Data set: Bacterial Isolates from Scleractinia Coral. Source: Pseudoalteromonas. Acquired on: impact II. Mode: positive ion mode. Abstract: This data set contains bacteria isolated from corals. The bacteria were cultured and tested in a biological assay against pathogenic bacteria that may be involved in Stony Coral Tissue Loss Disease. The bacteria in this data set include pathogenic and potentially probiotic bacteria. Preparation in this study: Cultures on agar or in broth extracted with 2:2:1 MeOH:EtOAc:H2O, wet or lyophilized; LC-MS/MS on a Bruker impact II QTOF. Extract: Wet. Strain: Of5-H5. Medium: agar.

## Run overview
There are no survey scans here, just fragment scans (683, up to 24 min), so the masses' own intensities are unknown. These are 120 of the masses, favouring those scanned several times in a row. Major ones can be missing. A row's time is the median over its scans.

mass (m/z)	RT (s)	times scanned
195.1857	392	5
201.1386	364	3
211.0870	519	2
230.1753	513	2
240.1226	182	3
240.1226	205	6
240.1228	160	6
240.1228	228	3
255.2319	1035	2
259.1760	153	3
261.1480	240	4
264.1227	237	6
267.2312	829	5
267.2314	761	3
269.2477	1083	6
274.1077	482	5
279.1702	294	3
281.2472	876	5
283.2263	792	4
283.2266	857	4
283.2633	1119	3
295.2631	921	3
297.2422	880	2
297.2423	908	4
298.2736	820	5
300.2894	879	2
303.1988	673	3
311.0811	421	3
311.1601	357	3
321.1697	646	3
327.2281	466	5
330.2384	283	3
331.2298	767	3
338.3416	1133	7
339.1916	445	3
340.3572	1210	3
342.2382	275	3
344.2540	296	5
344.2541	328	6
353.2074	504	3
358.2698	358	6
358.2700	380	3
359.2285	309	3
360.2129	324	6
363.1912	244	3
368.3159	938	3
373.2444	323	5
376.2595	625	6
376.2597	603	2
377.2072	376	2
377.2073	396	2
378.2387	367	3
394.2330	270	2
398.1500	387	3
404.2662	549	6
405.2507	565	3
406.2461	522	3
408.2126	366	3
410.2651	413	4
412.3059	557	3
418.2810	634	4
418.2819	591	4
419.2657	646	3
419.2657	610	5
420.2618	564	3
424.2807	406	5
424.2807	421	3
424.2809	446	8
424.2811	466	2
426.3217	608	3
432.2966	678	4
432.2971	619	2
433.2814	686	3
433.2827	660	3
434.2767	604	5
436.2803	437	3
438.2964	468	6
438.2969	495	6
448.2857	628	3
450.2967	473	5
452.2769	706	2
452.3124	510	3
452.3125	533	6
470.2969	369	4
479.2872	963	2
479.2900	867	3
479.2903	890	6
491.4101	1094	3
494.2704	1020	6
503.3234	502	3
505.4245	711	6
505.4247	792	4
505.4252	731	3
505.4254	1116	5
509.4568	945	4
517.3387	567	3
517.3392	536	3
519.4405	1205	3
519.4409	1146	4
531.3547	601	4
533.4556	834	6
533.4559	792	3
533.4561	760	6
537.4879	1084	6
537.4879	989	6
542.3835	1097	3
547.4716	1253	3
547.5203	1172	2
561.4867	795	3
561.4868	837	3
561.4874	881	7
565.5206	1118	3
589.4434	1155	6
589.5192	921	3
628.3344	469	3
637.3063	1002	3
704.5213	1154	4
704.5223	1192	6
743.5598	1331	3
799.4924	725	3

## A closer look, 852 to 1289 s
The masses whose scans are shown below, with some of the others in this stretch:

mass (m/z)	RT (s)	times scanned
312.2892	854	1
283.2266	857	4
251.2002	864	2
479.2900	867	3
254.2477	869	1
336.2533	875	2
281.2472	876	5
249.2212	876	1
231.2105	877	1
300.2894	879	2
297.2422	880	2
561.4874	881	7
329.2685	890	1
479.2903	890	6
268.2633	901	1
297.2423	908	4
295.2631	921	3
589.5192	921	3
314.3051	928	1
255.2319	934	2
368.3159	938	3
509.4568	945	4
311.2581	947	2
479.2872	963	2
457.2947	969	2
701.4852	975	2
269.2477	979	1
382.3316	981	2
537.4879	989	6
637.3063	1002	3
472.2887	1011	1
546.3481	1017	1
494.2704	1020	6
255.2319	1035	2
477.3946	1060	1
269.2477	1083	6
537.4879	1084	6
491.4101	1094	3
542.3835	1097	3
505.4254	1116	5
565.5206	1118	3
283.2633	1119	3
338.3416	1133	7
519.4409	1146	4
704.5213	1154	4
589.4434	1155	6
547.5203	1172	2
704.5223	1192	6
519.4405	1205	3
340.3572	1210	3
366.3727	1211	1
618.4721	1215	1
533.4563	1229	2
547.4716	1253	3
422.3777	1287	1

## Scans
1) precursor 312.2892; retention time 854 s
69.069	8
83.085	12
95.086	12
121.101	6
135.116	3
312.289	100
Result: Composition C19H38NO2+; not identified further. (p = 1.00).
Fragment ions:
  m/z 312.289 C19H38NO2+ precursor
  m/z 135.116 C10H15+
  m/z 121.101 C9H13+
  m/z 95.086 C7H11+
  m/z 83.085 C6H11+
  m/z 69.069 C5H9+

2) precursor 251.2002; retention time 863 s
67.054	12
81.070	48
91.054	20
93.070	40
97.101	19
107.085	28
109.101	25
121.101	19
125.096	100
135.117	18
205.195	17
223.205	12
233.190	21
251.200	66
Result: Composition C16H27O2+; not identified further. (p = 1.00).
Fragment ions:
  m/z 251.200 C16H27O2+ precursor
  m/z 233.190 C16H25O+
  m/z 223.205 C15H27O+
  m/z 205.195 C15H25+
  m/z 135.117 C10H15+
  m/z 125.096 C8H13O+
  m/z 121.101 C9H13+
  m/z 109.101 C8H13+
  m/z 107.085 C8H11+
  m/z 97.101 C7H13+
  m/z 93.070 C7H9+
  m/z 91.054 C7H7+
  m/z 81.070 C6H9+
  m/z 67.054 C5H7+

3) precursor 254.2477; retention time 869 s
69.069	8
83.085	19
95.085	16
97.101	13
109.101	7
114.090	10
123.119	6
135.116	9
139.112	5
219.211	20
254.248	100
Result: Composition C16H32NO+; not identified further. (p = 0.99).
Fragment ions:
  m/z 254.248 C16H32NO+ precursor
  m/z 219.211 C16H27+
  m/z 139.112 C9H15O+
  m/z 135.116 C10H15+
  m/z 114.090 C6H12NO+
  m/z 109.101 C8H13+
  m/z 97.101 C7H13+
  m/z 95.085 C7H11+
  m/z 83.085 C6H11+
  m/z 69.069 C5H9+

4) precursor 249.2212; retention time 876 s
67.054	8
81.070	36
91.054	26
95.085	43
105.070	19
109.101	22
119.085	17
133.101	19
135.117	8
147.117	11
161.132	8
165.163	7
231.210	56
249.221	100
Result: Composition C17H29O+; not identified further. (p = 1.00).
Fragment ions:
  m/z 249.221 C17H29O+ precursor
  m/z 231.210 C17H27+
  m/z 165.163 C12H21+
  m/z 161.132 C12H17+
  m/z 147.117 C11H15+
  m/z 135.117 C10H15+
  m/z 133.101 C10H13+
  m/z 119.085 C9H11+
  m/z 109.101 C8H13+
  m/z 105.070 C8H9+
  m/z 95.085 C7H11+
  m/z 91.054 C7H7+
  m/z 81.070 C6H9+
  m/z 67.054 C5H7+

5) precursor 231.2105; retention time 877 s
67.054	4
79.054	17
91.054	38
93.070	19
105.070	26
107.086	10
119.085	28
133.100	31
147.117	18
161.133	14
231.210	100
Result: Composition C17H27+; not identified further. (p = 1.00).
Fragment ions:
  m/z 231.210 C17H27+ precursor
  m/z 161.133 C12H17+
  m/z 147.117 C11H15+
  m/z 133.100 C10H13+
  m/z 119.085 C9H11+
  m/z 107.086 C8H11+
  m/z 105.070 C8H9+
  m/z 93.070 C7H9+
  m/z 91.054 C7H7+
  m/z 79.054 C6H7+
  m/z 67.054 C5H7+

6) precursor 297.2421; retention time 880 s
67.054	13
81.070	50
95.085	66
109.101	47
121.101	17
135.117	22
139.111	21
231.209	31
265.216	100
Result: Composition C18H33O3+; not identified further. (p = 1.00).
Fragment ions:
  m/z 265.216 C17H29O2+
  m/z 231.209 C17H27+
  m/z 139.111 C9H15O+
  m/z 135.117 C10H15+
  m/z 121.101 C9H13+
  m/z 109.101 C8H13+
  m/z 95.085 C7H11+
  m/z 81.070 C6H9+
  m/z 67.054 C5H7+

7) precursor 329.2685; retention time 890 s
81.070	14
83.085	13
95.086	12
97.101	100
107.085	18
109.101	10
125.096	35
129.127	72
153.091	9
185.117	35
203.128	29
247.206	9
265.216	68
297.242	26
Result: Likely formula C19H36O4 ([M+H]+, ion C19H37O4+). (p = 0.99).
Fragment ions:
  m/z 297.242 C18H33O3+
  m/z 265.216 C17H29O2+
  m/z 247.206 C17H27O+
  m/z 203.128 C10H19O4+
  m/z 185.117 C10H17O3+
  m/z 153.091 C9H13O2+
  m/z 129.127 C8H17O+
  m/z 125.096 C8H13O+
  m/z 109.101 C8H13+
  m/z 107.085 C8H11+
  m/z 97.101 C7H13+
  m/z 95.086 C7H11+
  m/z 83.085 C6H11+
  m/z 81.070 C6H9+
Structure candidates for C19H36O4 [M+H]+, most likely first:
  0.15 CCCCCCC(CC(=O)CCCCCCCC(=O)OC)OC (in silico)
  0.85 other

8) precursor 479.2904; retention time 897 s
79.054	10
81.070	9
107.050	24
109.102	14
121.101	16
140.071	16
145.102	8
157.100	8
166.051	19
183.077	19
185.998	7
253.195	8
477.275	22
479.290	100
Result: Likely formula C29H38N2O4 ([M+H]+, ion C29H39N2O4+). (p = 0.94).
Fragment ions:
  m/z 479.290 C29H39N2O4+ precursor
  m/z 253.195 C19H25+
  m/z 183.077 C8H11N2O3+
  m/z 166.051 C8H8NO3+
  m/z 145.102 C11H13+
  m/z 140.071 C7H10NO2+
  m/z 121.101 C9H13+
  m/z 109.102 C8H13+
  m/z 107.050 C7H7O+
  m/z 81.070 C6H9+
  m/z 79.054 C6H7+
Structure candidates for C29H38N2O4 [M+H]+, most likely first:
  0.46 Ikarugamycin, CCC1C(C)CC2C1C=CC1C3CC=CC(=O)NCCCC4NC(=O)C(=C(O)C=CC3CC12)C4=O
  0.09 pactamide C, CCC1CC2CC3C=CC=CC(=O)NCCCC4NC(=O)C(=C4O)C(=O)C=CC=CCC3C2C1C
  0.45 other

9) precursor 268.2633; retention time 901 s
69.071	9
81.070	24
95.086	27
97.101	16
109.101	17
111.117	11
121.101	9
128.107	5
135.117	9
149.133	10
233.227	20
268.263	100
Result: Composition C17H34NO+; not identified further. (p = 0.95).
Fragment ions:
  m/z 268.263 C17H34NO+ precursor
  m/z 233.227 C17H29+
  m/z 135.117 C10H15+
  m/z 128.107 C7H14NO+
  m/z 121.101 C9H13+
  m/z 111.117 C8H15+
  m/z 109.101 C8H13+
  m/z 97.101 C7H13+
  m/z 95.086 C7H11+
  m/z 81.070 C6H9+
  m/z 69.071 C5H9+

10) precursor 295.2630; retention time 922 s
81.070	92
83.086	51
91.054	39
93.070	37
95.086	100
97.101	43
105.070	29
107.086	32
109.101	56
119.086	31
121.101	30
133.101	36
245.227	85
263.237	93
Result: A weak lead: FA 18:1;O methyl ester, C19H36O3, [M+H-H2O]+. (p = 0.64).
Fragment ions:
  m/z 263.237 C18H31O+
  m/z 245.227 C18H29+
  m/z 133.101 C10H13+
  m/z 121.101 C9H13+
  m/z 119.086 C9H11+
  m/z 109.101 C8H13+
  m/z 107.086 C8H11+
  m/z 105.070 C8H9+
  m/z 97.101 C7H13+
  m/z 95.086 C7H11+
  m/z 93.070 C7H9+
  m/z 91.054 C7H7+
  m/z 83.086 C6H11+
  m/z 81.070 C6H9+

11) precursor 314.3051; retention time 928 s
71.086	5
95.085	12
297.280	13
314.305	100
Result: Composition C19H40NO2+; not identified further. (p = 1.00).
Fragment ions:
  m/z 314.305 C19H40NO2+ precursor
  m/z 297.280 C19H37O2+
  m/z 95.085 C7H11+
  m/z 71.086 C5H11+

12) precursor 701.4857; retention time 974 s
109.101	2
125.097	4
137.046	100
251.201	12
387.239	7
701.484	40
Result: Ranked ion formulas (unconfirmed): C39H65N4O7+ 0.24.

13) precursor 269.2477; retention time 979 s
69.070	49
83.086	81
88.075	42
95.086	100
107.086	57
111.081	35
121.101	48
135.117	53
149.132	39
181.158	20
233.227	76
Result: Likely formula C17H32O2 ([M+H]+, ion C17H33O2+). (p = 0.71).
Fragment ions:
  m/z 233.227 C17H29+
  m/z 181.158 C12H21O+
  m/z 135.117 C10H15+
  m/z 121.101 C9H13+
  m/z 111.081 C7H11O+
  m/z 107.086 C8H11+
  m/z 95.086 C7H11+
  m/z 83.086 C6H11+
  m/z 69.070 C5H9+
Structure candidates for C17H32O2 [M+H]+, most likely first:
  0.08 5-tridecyloxolan-2-one, CCCCCCCCCCCCCC1CCC(=O)O1
  0.04 8-decyloxocan-2-one, CCCCCCCCCCC1CCCCCC(=O)O1
  0.04 9-nonyloxonan-2-one, CCCCCCCCCC1CCCCCCC(=O)O1
  0.03 6-dodecyloxan-2-one, CCCCCCCCCCCCC1CCCC(=O)O1
  0.81 other

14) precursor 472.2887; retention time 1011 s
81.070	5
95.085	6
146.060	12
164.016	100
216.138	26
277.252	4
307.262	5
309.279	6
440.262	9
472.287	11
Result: Small ions: 95.085 C7H11+, 81.070 C6H9+. Ranked ion formulas (unconfirmed): C28H42NO3S+ 0.17; C22H43NNaO8+ 0.09.

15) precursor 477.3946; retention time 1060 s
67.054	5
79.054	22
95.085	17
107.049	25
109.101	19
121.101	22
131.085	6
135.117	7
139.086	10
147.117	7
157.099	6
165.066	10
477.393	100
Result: Tentative composition C30H53O4+. (p = 0.55).
Fragment ions:
  m/z 477.393 C30H53O4+ precursor
  m/z 147.117 C11H15+
  m/z 135.117 C10H15+
  m/z 131.085 C10H11+
  m/z 121.101 C9H13+
  m/z 109.101 C8H13+
  m/z 107.049 C7H7O+
  m/z 95.085 C7H11+
  m/z 79.054 C6H7+
  m/z 67.054 C5H7+

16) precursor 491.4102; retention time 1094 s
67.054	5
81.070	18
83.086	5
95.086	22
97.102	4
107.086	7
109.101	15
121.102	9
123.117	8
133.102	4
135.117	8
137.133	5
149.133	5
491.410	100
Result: Composition C31H55O4+; not identified further. (p = 0.99).
Fragment ions:
  m/z 491.410 C31H55O4+ precursor
  m/z 149.133 C11H17+
  m/z 137.133 C10H17+
  m/z 135.117 C10H15+
  m/z 133.102 C10H13+
  m/z 123.117 C9H15+
  m/z 121.102 C9H13+
  m/z 109.101 C8H13+
  m/z 107.086 C8H11+
  m/z 97.102 C7H13+
  m/z 95.086 C7H11+
  m/z 83.086 C6H11+
  m/z 81.070 C6H9+
  m/z 67.054 C5H7+

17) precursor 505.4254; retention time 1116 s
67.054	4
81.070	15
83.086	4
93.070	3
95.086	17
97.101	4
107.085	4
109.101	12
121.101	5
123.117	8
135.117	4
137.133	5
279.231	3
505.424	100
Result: Composition C32H57O4+; not identified further. (p = 0.99).
Fragment ions:
  m/z 505.424 C32H57O4+ precursor
  m/z 279.231 C18H31O2+
  m/z 137.133 C10H17+
  m/z 135.117 C10H15+
  m/z 123.117 C9H15+
  m/z 121.101 C9H13+
  m/z 109.101 C8H13+
  m/z 107.085 C8H11+
  m/z 97.101 C7H13+
  m/z 95.086 C7H11+
  m/z 93.070 C7H9+
  m/z 83.086 C6H11+
  m/z 81.070 C6H9+
  m/z 67.054 C5H7+

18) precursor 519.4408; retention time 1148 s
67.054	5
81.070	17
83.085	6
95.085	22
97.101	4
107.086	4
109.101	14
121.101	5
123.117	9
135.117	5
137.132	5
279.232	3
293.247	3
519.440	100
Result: Tentative composition C33H59O4+. (p = 0.52).
Fragment ions:
  m/z 519.440 C33H59O4+ precursor
  m/z 293.247 C19H33O2+
  m/z 279.232 C18H31O2+
  m/z 137.132 C10H17+
  m/z 135.117 C10H15+
  m/z 123.117 C9H15+
  m/z 121.101 C9H13+
  m/z 109.101 C8H13+
  m/z 107.086 C8H11+
  m/z 97.101 C7H13+
  m/z 95.085 C7H11+
  m/z 83.085 C6H11+
  m/z 81.070 C6H9+
  m/z 67.054 C5H7+

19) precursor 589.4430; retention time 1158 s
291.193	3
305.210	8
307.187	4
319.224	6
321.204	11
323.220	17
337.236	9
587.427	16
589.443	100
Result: Tentative composition C34H62NaO6+. (p = 0.66).
Fragment ions:
  m/z 589.443 C34H62NaO6+ precursor
  m/z 319.224 C18H32NaO3+
  m/z 307.187 C16H28NaO4+

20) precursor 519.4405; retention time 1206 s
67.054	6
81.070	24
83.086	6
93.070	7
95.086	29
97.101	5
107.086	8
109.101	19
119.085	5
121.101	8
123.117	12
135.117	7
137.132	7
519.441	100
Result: Tentative composition C33H59O4+. (p = 0.52).
Fragment ions:
  m/z 519.441 C33H59O4+ precursor
  m/z 137.132 C10H17+
  m/z 135.117 C10H15+
  m/z 123.117 C9H15+
  m/z 121.101 C9H13+
  m/z 119.085 C9H11+
  m/z 109.101 C8H13+
  m/z 107.086 C8H11+
  m/z 97.101 C7H13+
  m/z 95.086 C7H11+
  m/z 93.070 C7H9+
  m/z 83.086 C6H11+
  m/z 81.070 C6H9+
  m/z 67.054 C5H7+

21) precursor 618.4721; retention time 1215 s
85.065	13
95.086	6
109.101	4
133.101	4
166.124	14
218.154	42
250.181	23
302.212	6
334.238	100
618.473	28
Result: Ranked ion formulas (unconfirmed): C37H64NO6+ 0.65. Under C37H64NO6+: assigned ions: 334.238 C20H32NO3+, 302.212 C19H28NO2+, 250.181 C15H24NO2+, 218.154 C14H20NO+, 166.124 C10H16NO+, 109.101 C8H13+, 95.086 C7H11+, 85.065 C5H9O+.

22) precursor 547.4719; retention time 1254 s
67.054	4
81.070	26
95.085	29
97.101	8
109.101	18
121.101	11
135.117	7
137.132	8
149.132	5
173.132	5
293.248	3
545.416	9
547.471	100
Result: Tentative composition C35H63O4+. (p = 0.67).
Fragment ions:
  m/z 547.471 C35H63O4+ precursor
  m/z 293.248 C19H33O2+
  m/z 173.132 C13H17+
  m/z 149.132 C11H17+
  m/z 137.132 C10H17+
  m/z 135.117 C10H15+
  m/z 121.101 C9H13+
  m/z 109.101 C8H13+
  m/z 97.101 C7H13+
  m/z 95.085 C7H11+
  m/z 81.070 C6H9+
  m/z 67.054 C5H7+

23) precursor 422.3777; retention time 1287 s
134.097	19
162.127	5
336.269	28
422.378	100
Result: Composition C30H48N+; not identified further. (p = 0.99).
Fragment ions:
  m/z 422.378 C30H48N+ precursor
  m/z 336.269 C24H34N+
  m/z 162.127 C11H16N+
  m/z 134.097 C9H12N+

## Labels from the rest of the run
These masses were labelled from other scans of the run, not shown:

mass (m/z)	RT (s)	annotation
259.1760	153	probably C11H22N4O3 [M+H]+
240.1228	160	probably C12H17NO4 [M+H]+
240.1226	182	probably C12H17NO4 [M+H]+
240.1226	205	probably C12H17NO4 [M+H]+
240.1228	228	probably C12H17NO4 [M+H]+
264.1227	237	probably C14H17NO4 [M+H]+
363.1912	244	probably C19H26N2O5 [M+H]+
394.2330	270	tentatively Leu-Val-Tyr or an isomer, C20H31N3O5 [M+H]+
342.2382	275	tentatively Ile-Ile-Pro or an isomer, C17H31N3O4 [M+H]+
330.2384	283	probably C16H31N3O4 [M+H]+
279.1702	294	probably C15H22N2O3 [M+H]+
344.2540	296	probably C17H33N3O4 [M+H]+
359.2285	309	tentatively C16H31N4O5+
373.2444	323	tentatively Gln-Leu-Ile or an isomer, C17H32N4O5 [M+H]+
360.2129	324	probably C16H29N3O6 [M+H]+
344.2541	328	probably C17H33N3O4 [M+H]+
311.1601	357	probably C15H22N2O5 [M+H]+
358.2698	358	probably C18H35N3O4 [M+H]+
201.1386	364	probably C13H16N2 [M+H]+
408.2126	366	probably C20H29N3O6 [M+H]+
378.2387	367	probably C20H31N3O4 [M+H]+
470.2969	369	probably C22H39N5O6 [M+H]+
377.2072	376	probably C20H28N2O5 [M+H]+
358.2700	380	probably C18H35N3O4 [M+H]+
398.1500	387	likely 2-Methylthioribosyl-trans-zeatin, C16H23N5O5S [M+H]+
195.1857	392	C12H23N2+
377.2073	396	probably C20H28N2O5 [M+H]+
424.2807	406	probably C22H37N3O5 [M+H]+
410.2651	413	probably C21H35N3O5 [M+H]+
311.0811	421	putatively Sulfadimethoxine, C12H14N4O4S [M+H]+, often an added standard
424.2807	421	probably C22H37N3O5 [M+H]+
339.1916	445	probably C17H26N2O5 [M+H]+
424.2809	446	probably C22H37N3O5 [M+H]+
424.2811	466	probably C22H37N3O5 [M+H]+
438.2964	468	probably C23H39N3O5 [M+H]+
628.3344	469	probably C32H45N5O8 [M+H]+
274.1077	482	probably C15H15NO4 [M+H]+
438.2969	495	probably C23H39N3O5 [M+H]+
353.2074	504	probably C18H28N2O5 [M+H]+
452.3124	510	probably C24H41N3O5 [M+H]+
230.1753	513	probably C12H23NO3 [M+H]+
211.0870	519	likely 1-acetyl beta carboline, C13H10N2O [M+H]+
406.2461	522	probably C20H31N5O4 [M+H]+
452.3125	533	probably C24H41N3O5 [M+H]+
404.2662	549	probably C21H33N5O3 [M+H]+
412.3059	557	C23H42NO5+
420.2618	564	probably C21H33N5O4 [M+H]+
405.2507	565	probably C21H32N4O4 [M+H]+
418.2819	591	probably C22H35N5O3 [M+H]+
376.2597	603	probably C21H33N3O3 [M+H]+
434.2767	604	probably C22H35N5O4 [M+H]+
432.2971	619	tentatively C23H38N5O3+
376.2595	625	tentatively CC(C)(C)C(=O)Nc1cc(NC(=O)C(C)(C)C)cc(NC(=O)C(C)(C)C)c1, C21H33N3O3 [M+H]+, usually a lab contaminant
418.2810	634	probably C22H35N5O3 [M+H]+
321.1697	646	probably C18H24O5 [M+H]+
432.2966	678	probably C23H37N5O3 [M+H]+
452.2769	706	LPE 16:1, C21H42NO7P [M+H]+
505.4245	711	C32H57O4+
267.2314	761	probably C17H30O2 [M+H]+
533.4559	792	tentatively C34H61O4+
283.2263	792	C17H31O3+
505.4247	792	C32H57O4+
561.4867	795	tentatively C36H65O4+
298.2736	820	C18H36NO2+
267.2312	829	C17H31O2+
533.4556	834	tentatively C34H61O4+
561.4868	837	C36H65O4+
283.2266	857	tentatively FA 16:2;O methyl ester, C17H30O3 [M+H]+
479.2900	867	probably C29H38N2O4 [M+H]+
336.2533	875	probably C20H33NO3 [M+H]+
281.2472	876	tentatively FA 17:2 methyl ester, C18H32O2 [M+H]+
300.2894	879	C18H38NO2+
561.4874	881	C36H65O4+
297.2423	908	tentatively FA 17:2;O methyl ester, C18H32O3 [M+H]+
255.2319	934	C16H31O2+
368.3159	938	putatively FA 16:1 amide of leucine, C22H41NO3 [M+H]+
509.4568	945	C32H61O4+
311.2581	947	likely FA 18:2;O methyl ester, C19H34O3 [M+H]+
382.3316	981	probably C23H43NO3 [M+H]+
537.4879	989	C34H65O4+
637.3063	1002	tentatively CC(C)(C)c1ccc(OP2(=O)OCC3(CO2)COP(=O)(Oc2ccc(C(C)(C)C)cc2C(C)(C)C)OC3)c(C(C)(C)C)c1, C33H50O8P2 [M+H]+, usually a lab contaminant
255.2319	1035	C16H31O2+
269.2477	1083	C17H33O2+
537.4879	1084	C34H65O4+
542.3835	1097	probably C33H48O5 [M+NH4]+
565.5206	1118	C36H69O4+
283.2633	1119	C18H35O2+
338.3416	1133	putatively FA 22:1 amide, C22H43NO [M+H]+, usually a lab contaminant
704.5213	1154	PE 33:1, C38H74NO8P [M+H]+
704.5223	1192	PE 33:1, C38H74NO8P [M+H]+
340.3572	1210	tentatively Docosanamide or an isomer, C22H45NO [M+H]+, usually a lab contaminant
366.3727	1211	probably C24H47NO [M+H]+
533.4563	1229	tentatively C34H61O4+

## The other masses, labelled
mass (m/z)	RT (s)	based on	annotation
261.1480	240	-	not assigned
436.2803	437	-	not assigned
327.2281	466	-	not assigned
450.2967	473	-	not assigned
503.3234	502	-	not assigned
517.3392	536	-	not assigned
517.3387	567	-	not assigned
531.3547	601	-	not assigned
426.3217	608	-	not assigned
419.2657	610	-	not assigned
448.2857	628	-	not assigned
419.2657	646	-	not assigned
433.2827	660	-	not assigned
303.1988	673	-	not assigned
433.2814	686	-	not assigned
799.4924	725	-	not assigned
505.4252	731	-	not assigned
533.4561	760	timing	probably [2M+H]+ of the molecule that gives 267.2314 (C17H30O2)
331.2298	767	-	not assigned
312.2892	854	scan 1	C19H38NO2+
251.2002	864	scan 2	C16H27O2+
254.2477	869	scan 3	C16H32NO+
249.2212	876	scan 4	C17H29O+
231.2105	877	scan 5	C17H27+
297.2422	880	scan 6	C18H33O3+
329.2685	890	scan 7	probably C19H36O4 [M+H]+
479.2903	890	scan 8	probably C29H38N2O4 [M+H]+
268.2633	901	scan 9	C17H34NO+
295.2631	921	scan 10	tentatively FA 18:1;O methyl ester, C19H36O3 [M+H-H2O]+
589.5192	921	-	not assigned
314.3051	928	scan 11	C19H40NO2+
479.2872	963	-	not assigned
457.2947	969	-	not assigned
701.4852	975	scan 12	not assigned
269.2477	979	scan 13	probably C17H32O2 [M+H]+
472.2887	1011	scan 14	not assigned
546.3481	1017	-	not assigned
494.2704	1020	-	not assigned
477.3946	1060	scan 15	tentatively C30H53O4+
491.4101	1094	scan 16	C31H55O4+
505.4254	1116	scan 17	C32H57O4+
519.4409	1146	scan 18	tentatively C33H59O4+
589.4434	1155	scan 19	tentatively C34H62NaO6+
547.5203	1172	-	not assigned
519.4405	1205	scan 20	tentatively C33H59O4+
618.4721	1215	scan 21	not assigned
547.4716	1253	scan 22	tentatively C35H63O4+
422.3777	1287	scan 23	C30H48N+
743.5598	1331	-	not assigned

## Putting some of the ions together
- At 761 s, 2 masses probably come from one molecule, C17H30O2: 267.2314 [M+H]+ and 533.4561 [2M+H]+.